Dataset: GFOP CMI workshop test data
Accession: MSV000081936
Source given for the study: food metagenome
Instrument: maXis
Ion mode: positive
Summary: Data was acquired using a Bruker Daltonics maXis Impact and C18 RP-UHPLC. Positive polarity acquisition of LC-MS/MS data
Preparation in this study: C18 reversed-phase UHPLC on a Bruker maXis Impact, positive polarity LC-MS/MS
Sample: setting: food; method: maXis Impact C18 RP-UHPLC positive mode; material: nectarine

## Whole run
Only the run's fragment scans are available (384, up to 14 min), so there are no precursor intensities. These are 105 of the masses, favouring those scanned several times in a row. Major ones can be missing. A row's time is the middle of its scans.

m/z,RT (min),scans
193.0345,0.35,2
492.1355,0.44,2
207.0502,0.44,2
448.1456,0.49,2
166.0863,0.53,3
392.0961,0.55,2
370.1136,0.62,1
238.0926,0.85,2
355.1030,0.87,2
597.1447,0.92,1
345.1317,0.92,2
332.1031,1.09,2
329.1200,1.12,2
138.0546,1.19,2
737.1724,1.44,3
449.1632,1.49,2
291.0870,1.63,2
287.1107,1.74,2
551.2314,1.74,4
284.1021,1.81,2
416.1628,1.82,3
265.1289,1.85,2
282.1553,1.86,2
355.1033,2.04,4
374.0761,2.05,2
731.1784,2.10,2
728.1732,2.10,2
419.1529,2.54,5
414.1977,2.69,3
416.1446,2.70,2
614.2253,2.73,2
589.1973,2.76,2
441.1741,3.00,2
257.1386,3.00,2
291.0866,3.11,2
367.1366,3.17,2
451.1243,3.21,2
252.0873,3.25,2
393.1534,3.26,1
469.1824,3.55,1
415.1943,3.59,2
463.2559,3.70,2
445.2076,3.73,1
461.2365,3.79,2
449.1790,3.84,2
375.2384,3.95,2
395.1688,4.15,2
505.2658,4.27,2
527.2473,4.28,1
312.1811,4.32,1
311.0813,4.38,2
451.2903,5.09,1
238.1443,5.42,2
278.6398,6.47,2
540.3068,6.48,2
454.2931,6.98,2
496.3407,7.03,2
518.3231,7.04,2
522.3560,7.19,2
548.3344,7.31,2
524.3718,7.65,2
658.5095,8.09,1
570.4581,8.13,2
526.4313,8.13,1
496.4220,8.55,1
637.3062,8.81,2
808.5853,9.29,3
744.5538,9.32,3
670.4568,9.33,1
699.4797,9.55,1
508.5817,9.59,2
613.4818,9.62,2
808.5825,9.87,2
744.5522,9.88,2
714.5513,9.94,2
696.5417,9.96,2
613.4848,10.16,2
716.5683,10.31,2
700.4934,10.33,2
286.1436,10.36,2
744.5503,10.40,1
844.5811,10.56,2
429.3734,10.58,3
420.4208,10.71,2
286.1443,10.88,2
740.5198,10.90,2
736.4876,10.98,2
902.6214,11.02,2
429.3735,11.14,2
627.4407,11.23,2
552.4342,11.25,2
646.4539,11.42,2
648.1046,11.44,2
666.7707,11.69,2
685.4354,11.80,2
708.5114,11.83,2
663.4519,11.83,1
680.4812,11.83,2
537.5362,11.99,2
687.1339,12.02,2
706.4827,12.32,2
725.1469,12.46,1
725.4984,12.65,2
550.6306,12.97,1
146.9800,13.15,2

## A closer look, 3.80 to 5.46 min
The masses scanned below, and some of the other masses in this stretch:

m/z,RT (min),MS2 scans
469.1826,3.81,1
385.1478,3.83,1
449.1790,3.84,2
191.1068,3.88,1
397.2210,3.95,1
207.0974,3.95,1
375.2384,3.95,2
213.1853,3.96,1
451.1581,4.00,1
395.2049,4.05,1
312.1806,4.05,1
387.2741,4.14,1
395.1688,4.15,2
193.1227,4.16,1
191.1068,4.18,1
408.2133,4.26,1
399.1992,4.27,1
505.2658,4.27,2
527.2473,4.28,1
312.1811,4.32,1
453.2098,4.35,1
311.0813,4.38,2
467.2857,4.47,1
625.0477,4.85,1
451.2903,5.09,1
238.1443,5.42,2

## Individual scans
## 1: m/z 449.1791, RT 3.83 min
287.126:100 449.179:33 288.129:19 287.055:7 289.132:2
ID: Likely formula C21H30O9 ([M+Na]+, ion C21H30NaO9+).
Peak assignments: 287.126: C15H20NaO4+; 449.179: C21H30NaO9+ (precursor)

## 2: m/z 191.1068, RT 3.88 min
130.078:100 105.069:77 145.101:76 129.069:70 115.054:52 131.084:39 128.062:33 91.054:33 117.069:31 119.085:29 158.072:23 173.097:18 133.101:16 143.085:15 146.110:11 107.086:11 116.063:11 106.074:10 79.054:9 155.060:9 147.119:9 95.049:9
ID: Likely formula C12H14O2 ([M+H]+, ion C12H15O2+).
Candidates for C12H14O2 [M+H]+, with the chance of each: 3,3,4,7-tetramethyl-2-benzofuran-1-one, Cc1ccc(C)c2c1C(=O)OC2(C)C 0.07; 3,3,5,7-tetramethyl-2-benzofuran-1-one, Cc1cc(C)c2c(c1)C(C)(C)OC2=O 0.07; Cc1ccc(C)c2c1CC(C)OC2=O (in silico) 0.06; not listed 0.80
Peak assignments: 79.054: C6H7+; 91.054: C7H7+; 95.049: C6H7O+ (loss of C6H8O); 105.069: C8H9+ (loss of C4H6O2); 107.086: C8H11+ (loss of C4H4O2); 115.054: C9H7+ (loss of C3H8O2); 117.069: C9H9+ (loss of C3H6O2); 119.085: C9H11+ (loss of C3H4O2); 128.062: C10H8+•; 129.069: C10H9+ (loss of C2H6O2); 130.078: C10H10+•; 133.101: C10H13+ (loss of C2H2O2); 143.085: C11H11+ (loss of CH4O2); 145.101: C11H13+ (loss of CH2O2); 146.110: C11H14+•; 158.072: C11H10O+•

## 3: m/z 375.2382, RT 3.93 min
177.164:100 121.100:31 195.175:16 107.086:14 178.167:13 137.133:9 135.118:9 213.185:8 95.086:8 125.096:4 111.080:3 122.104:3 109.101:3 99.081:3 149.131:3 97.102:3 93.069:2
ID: Tentatively Tsangane L 3-glucoside, CC1=C(CCC(C)O)C(C)(C)CC(OC2OC(CO)C(O)C(O)C2O)C1 or a related isomer (C19H34O7, [M+H]+). Class: Prenol lipids.
Candidates for C19H34O7 [M+H]+, with the chance of each: Tsangane L 3-glucoside, CC1=C(CCC(C)O)C(C)(C)CC(OC2OC(CO)C(O)C(O)C2O)C1 0.34; CC1=C(CCC(C)OC2OC(CO)C(O)C(O)C2O)C(C)(C)CC(O)C1 0.12; not listed 0.54
Peak assignments: 95.086: C7H11+; 107.086: C8H11+; 121.100: C9H13+; 125.096: C8H13O+; 177.164: C13H21+; 195.175: C13H23O+; 213.185: C13H25O2+

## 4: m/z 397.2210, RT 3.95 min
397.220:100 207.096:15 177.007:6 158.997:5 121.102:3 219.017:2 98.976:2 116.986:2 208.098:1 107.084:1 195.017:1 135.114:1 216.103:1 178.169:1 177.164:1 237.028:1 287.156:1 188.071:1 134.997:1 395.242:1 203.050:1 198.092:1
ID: Appears at about the same time as scan 3, and together they fit one molecule, C19H34O7, as [M+H]+ there and [M+Na]+ here. That would make the ion C19H34NaO7+.

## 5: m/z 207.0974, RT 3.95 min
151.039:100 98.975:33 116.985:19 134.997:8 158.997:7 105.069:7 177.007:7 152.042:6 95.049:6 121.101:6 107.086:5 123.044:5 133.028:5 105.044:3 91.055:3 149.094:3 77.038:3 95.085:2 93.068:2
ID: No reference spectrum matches. No formula scored well. Low-mass fragments fit 121.101 C9H13+, 107.086 C8H11+, 95.049 C6H7O+.

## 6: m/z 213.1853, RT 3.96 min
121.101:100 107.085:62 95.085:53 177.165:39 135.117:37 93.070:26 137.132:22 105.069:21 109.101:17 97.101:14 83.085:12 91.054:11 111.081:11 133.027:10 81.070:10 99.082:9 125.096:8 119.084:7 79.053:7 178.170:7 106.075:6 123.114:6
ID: Likely formula C13H24O2 ([M+H]+, ion C13H25O2+).
Peak assignments: 79.053: C6H7+; 81.070: C6H9+; 83.085: C6H11+; 91.054: C7H7+; 93.070: C7H9+; 95.085: C7H11+; 97.101: C7H13+; 105.069: C8H9+; 107.085: C8H11+; 109.101: C8H13+; 111.081: C7H11O+; 125.096: C8H13O+ (loss of C5H12O); 135.117: C10H15+; 137.132: C10H17+ (loss of C3H8O2)

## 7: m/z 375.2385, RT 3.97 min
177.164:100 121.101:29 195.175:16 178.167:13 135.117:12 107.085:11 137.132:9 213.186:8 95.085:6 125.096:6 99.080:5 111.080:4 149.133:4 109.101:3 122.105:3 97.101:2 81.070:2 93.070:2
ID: Tentatively Tsangane L 3-glucoside, CC1=C(CCC(C)O)C(C)(C)CC(OC2OC(CO)C(O)C(O)C2O)C1 or a related isomer (C19H34O7, [M+H]+). Class: Prenol lipids.
Candidates for C19H34O7 [M+H]+, with the chance of each: Tsangane L 3-glucoside, CC1=C(CCC(C)O)C(C)(C)CC(OC2OC(CO)C(O)C(O)C2O)C1 0.34; CC1=C(CCC(C)OC2OC(CO)C(O)C(O)C2O)C(C)(C)CC(O)C1 0.12; not listed 0.54
Peak assignments: 95.085: C7H11+; 99.080: C6H11O+; 107.085: C8H11+; 111.080: C7H11O+; 121.101: C9H13+; 125.096: C8H13O+; 135.117: C10H15+; 137.132: C10H17+; 177.164: C13H21+; 195.175: C13H23O+

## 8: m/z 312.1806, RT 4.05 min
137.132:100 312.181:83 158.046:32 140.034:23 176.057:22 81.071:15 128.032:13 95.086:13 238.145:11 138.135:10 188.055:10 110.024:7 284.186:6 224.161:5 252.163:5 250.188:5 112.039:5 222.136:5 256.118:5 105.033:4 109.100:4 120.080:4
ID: Tentative composition C16H26NO5+. The call may need more than this one scan.
Peak assignments: 95.086: C7H11+; 105.033: C7H5O+; 109.100: C8H13+; 110.024: C5H4NO2+; 112.039: C5H6NO2+; 120.080: C8H10N+; 137.132: C10H17+; 140.034: C6H6NO3+; 188.055: C7H10NO5+; 256.118: C12H18NO5+ (loss of C4H8); 284.186: C15H26NO4+ (loss of CO); 312.181: C16H26NO5+ (precursor)

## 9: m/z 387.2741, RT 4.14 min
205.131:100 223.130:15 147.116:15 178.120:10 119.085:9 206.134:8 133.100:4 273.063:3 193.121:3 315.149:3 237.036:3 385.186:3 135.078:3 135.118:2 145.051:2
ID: Tentative composition C20H36N4NaO2+.
Peak assignments: 119.085: C9H11+; 147.116: C11H15+; 178.120: C9H17NNaO+; 205.131: C10H18N2NaO+; 223.130: C11H17N3O2+•

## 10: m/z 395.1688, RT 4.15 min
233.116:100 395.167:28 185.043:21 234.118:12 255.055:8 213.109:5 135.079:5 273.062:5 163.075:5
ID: Likely formula C18H28O8 ([M+Na]+, ion C18H28NaO8+).
Peak assignments: 135.079: C9H11O+; 163.075: C10H11O2+; 213.109: C9H18NaO4+; 233.116: C14H17O3+; 395.167: C18H28NaO8+ (precursor)

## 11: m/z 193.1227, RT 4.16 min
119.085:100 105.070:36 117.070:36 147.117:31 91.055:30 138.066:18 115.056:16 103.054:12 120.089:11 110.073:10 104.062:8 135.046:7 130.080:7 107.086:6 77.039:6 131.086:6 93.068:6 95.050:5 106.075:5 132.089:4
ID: Likely formula C12H16O2 ([M+H]+, ion C12H17O2+).
Peak assignments: 77.039: C6H5+; 91.055: C7H7+; 103.054: C8H7+ (loss of C4H10O2); 105.070: C8H9+ (loss of C4H8O2); 117.070: C9H9+ (loss of C3H8O2); 119.085: C9H11+ (loss of C3H6O2); 131.086: C10H11+ (loss of C2H6O2); 147.117: C11H15+ (loss of CH2O2)

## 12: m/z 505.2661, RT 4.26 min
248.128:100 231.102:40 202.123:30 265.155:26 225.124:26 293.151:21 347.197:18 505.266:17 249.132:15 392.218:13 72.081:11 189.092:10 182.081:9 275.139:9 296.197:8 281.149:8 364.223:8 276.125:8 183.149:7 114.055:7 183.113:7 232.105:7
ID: Likely formula C25H36N4O7 ([M+H]+, ion C25H37N4O7+).
Candidates for C25H36N4O7 [M+H]+, with the chance of each: CC(=O)NC(C)C(=O)NC1C(=O)NC(C(C)C)C(=O)NC(C(=O)O)Cc2ccc(cc2)OC1C(C)C (in silico) 0.11; not listed 0.89
Peak assignments: 72.081: C4H10N+; 114.055: C5H8NO2+; 182.081: C9H12NO3+; 183.113: C9H15N2O2+; 183.149: C10H19N2O+; 189.092: C12H13O2+; 202.123: C13H16NO+; 225.124: C11H17N2O3+; 231.102: C14H15O3+; 248.128: C14H18NO3+; 265.155: C14H21N2O3+; 275.139: C15H19N2O3+; 281.149: C14H21N2O4+; 293.151: C15H21N2O4+; 296.197: C15H26N3O3+; 347.197: C19H27N2O4+; 364.223: C19H30N3O4+; 392.218: C20H30N3O5+; 505.266: C25H37N4O7+ (precursor)

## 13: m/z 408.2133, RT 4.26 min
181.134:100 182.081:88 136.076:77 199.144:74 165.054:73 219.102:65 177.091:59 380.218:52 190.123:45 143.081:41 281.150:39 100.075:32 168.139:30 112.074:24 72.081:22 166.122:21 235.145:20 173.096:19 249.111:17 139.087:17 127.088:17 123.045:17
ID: Likely formula C20H29N3O6 ([M+H]+, ion C20H30N3O6+). Class: Carboxylic acids and derivatives.
Candidates for C20H29N3O6 [M+H]+, with the chance of each: CC(C)C(NC=O)C(=O)NC(C(=O)NC(Cc1ccc(O)cc1)C(=O)O)C(C)C (in silico) 0.16; not listed 0.84
Peak assignments: 72.081: C4H10N+; 100.075: C5H10NO+; 136.076: C8H10NO+; 139.087: C7H11N2O+; 143.081: C6H11N2O2+; 165.054: C9H9O3+; 166.122: C10H16NO+; 168.139: C10H18NO+; 173.096: C12H13O+; 177.091: C11H13O2+; 181.134: C10H17N2O+; 182.081: C9H12NO3+; 190.123: C12H16NO+; 199.144: C10H19N2O2+; 219.102: C13H15O3+; 249.111: C14H17O4+; 281.150: C14H21N2O4+; 380.218: C19H30N3O5+ (loss of CO)

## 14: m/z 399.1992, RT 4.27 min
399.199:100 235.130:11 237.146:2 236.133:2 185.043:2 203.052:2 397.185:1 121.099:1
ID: Ion formula C18H32NaO8+; adduct and structure open.
Peak assignments: 203.052: C6H12NaO6+; 235.130: C12H20NaO3+; 237.146: C12H22NaO3+; 399.199: C18H32NaO8+ (precursor)

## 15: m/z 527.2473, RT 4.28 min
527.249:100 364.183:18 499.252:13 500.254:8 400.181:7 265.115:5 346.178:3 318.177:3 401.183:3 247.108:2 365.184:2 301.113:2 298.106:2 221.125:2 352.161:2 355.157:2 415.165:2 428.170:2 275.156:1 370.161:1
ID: Appears at about the same time as scan 12, and the two masses fit one molecule, C25H36N4O7, as [M+H]+ there and [M+Na]+ here. The ion is then C25H36N4NaO7+.
Peak assignments: 301.113: C11H17N4O6+; 318.177: C15H25N3NaO3+; 364.183: C16H27N3NaO5+; 428.170: C23H26NO7+; 499.252: C24H36N4NaO6+ (loss of CO); 527.249: C25H36N4NaO7+ (precursor)

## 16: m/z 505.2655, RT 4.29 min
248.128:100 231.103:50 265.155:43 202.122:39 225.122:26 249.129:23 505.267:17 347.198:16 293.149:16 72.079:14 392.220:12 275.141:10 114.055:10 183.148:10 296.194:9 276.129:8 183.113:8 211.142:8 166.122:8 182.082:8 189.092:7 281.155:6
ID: Likely formula C25H36N4O7 ([M+H]+, ion C25H37N4O7+).
Candidates for C25H36N4O7 [M+H]+, with the chance of each: CC(=O)NC(C)C(=O)NC1C(=O)NC(C(C)C)C(=O)NC(C(=O)O)Cc2ccc(cc2)OC1C(C)C (in silico) 0.11; not listed 0.89
Peak assignments: 114.055: C5H8NO2+; 166.122: C10H16NO+; 182.082: C9H12NO3+; 183.113: C9H15N2O2+; 183.148: C10H19N2O+; 202.122: C13H16NO+; 225.122: C11H17N2O3+; 231.103: C17H13N+•; 248.128: C14H18NO3+; 265.155: C14H21N2O3+; 275.141: C18H17N3+•; 293.149: C15H21N2O4+; 347.198: C22H25N3O+•; 505.267: C25H37N4O7+ (precursor)

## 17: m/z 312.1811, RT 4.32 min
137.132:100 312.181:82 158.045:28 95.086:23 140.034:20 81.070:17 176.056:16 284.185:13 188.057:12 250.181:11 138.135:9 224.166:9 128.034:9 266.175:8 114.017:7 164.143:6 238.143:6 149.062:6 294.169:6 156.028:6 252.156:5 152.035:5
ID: Likely formula C16H25NO5 ([M+H]+, ion C16H26NO5+).
Peak assignments: 81.070: C6H9+; 95.086: C7H11+; 128.034: C5H6NO3+; 137.132: C10H17+; 140.034: C6H6NO3+; 152.035: C7H6NO3+; 156.028: C6H6NO4+; 158.045: C6H8NO4+; 164.143: C11H18N+; 176.056: C6H10NO5+; 238.143: C13H20NO3+ (loss of C3H6O2); 250.181: C15H24NO2+ (loss of CH2O3); 266.175: C15H24NO3+ (loss of CH2O2); 284.185: C15H26NO4+ (loss of CO); 294.169: C16H24NO4+ (loss of H2O); 312.181: C16H26NO5+ (precursor)

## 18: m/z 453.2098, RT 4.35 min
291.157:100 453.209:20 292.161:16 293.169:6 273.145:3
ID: Likely formula C21H34O9 ([M+Na]+, ion C21H34NaO9+).
Peak assignments: 291.157: C15H24NaO4+; 453.209: C21H34NaO9+ (precursor)

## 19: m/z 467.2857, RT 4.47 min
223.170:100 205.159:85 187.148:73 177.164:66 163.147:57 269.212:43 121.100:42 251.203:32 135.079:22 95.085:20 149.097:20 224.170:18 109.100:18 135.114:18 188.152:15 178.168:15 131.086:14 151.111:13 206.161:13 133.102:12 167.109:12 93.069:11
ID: Tentative composition C22H43O10+.
Peak assignments: 93.069: C7H9+; 95.085: C7H11+; 121.100: C9H13+; 131.086: C10H11+; 151.111: C10H15O+; 177.164: C13H21+; 187.148: C14H19+; 223.170: C14H23O2+; 269.212: C16H29O3+

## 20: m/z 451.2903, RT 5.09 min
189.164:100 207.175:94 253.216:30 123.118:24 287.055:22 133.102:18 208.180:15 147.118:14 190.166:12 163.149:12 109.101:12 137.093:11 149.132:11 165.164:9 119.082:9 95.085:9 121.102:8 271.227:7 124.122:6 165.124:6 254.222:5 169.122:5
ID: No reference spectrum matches. No formula scored well. Low-mass fragments fit 169.122 C10H17O2+, 165.164 C12H21+, 149.132 C11H17+, 133.102 C10H13+, 121.102 C9H13+, 109.101 C8H13+, 95.085 C7H11+.

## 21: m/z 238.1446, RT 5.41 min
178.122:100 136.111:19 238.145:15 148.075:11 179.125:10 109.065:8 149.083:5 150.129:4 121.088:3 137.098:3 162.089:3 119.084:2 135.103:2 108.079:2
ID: Likely formula C13H19NO3 ([M+H]+, ion C13H20NO3+).
Peak assignments: 109.065: C7H9O+; 136.111: C9H14N+; 148.075: C9H10NO+ (loss of C4H10O2); 178.122: C11H16NO+ (loss of C2H4O2); 238.145: C13H20NO3+ (precursor)

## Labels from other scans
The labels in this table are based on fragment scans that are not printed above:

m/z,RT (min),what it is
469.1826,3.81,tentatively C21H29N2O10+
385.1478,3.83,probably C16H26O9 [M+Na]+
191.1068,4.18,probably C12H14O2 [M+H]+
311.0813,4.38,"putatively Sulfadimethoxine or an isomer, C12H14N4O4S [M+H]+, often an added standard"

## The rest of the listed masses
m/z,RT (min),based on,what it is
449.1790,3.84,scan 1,probably C21H30O9 [M+Na]+
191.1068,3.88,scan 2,probably C12H14O2 [M+H]+
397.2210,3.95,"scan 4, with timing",probably [M+Na]+ of the molecule that gives 375.2384 (tentatively Tsangane L 3-glucoside or an isomer)
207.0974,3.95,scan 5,unassigned
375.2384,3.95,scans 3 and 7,"tentatively Tsangane L 3-glucoside or an isomer, C19H34O7 [M+H]+"
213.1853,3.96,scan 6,probably C13H24O2 [M+H]+
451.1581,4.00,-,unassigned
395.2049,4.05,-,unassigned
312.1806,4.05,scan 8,tentatively C16H26NO5+
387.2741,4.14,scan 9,tentatively C20H36N4NaO2+
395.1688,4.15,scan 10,probably C18H28O8 [M+Na]+
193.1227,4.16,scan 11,probably C12H16O2 [M+H]+
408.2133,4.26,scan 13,probably C20H29N3O6 [M+H]+
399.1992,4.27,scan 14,C18H32NaO8+
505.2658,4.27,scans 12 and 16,probably C25H36N4O7 [M+H]+
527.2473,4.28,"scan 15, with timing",probably [M+Na]+ of the molecule that gives 505.2658 (C25H36N4O7)
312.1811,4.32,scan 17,probably C16H25NO5 [M+H]+
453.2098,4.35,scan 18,probably C21H34O9 [M+Na]+
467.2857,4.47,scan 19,tentatively C22H43O10+
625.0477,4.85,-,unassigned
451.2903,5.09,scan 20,unassigned
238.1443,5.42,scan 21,probably C13H19NO3 [M+H]+

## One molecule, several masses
- At 3.95 min, 2 masses probably come from one molecule, tentatively Tsangane L 3-glucoside or an isomer (C19H34O7): 375.2384 [M+H]+ and 397.2210 [M+Na]+.
- At 4.27 min, 2 masses probably come from one molecule, C25H36N4O7: 505.2658 [M+H]+ and 527.2473 [M+Na]+.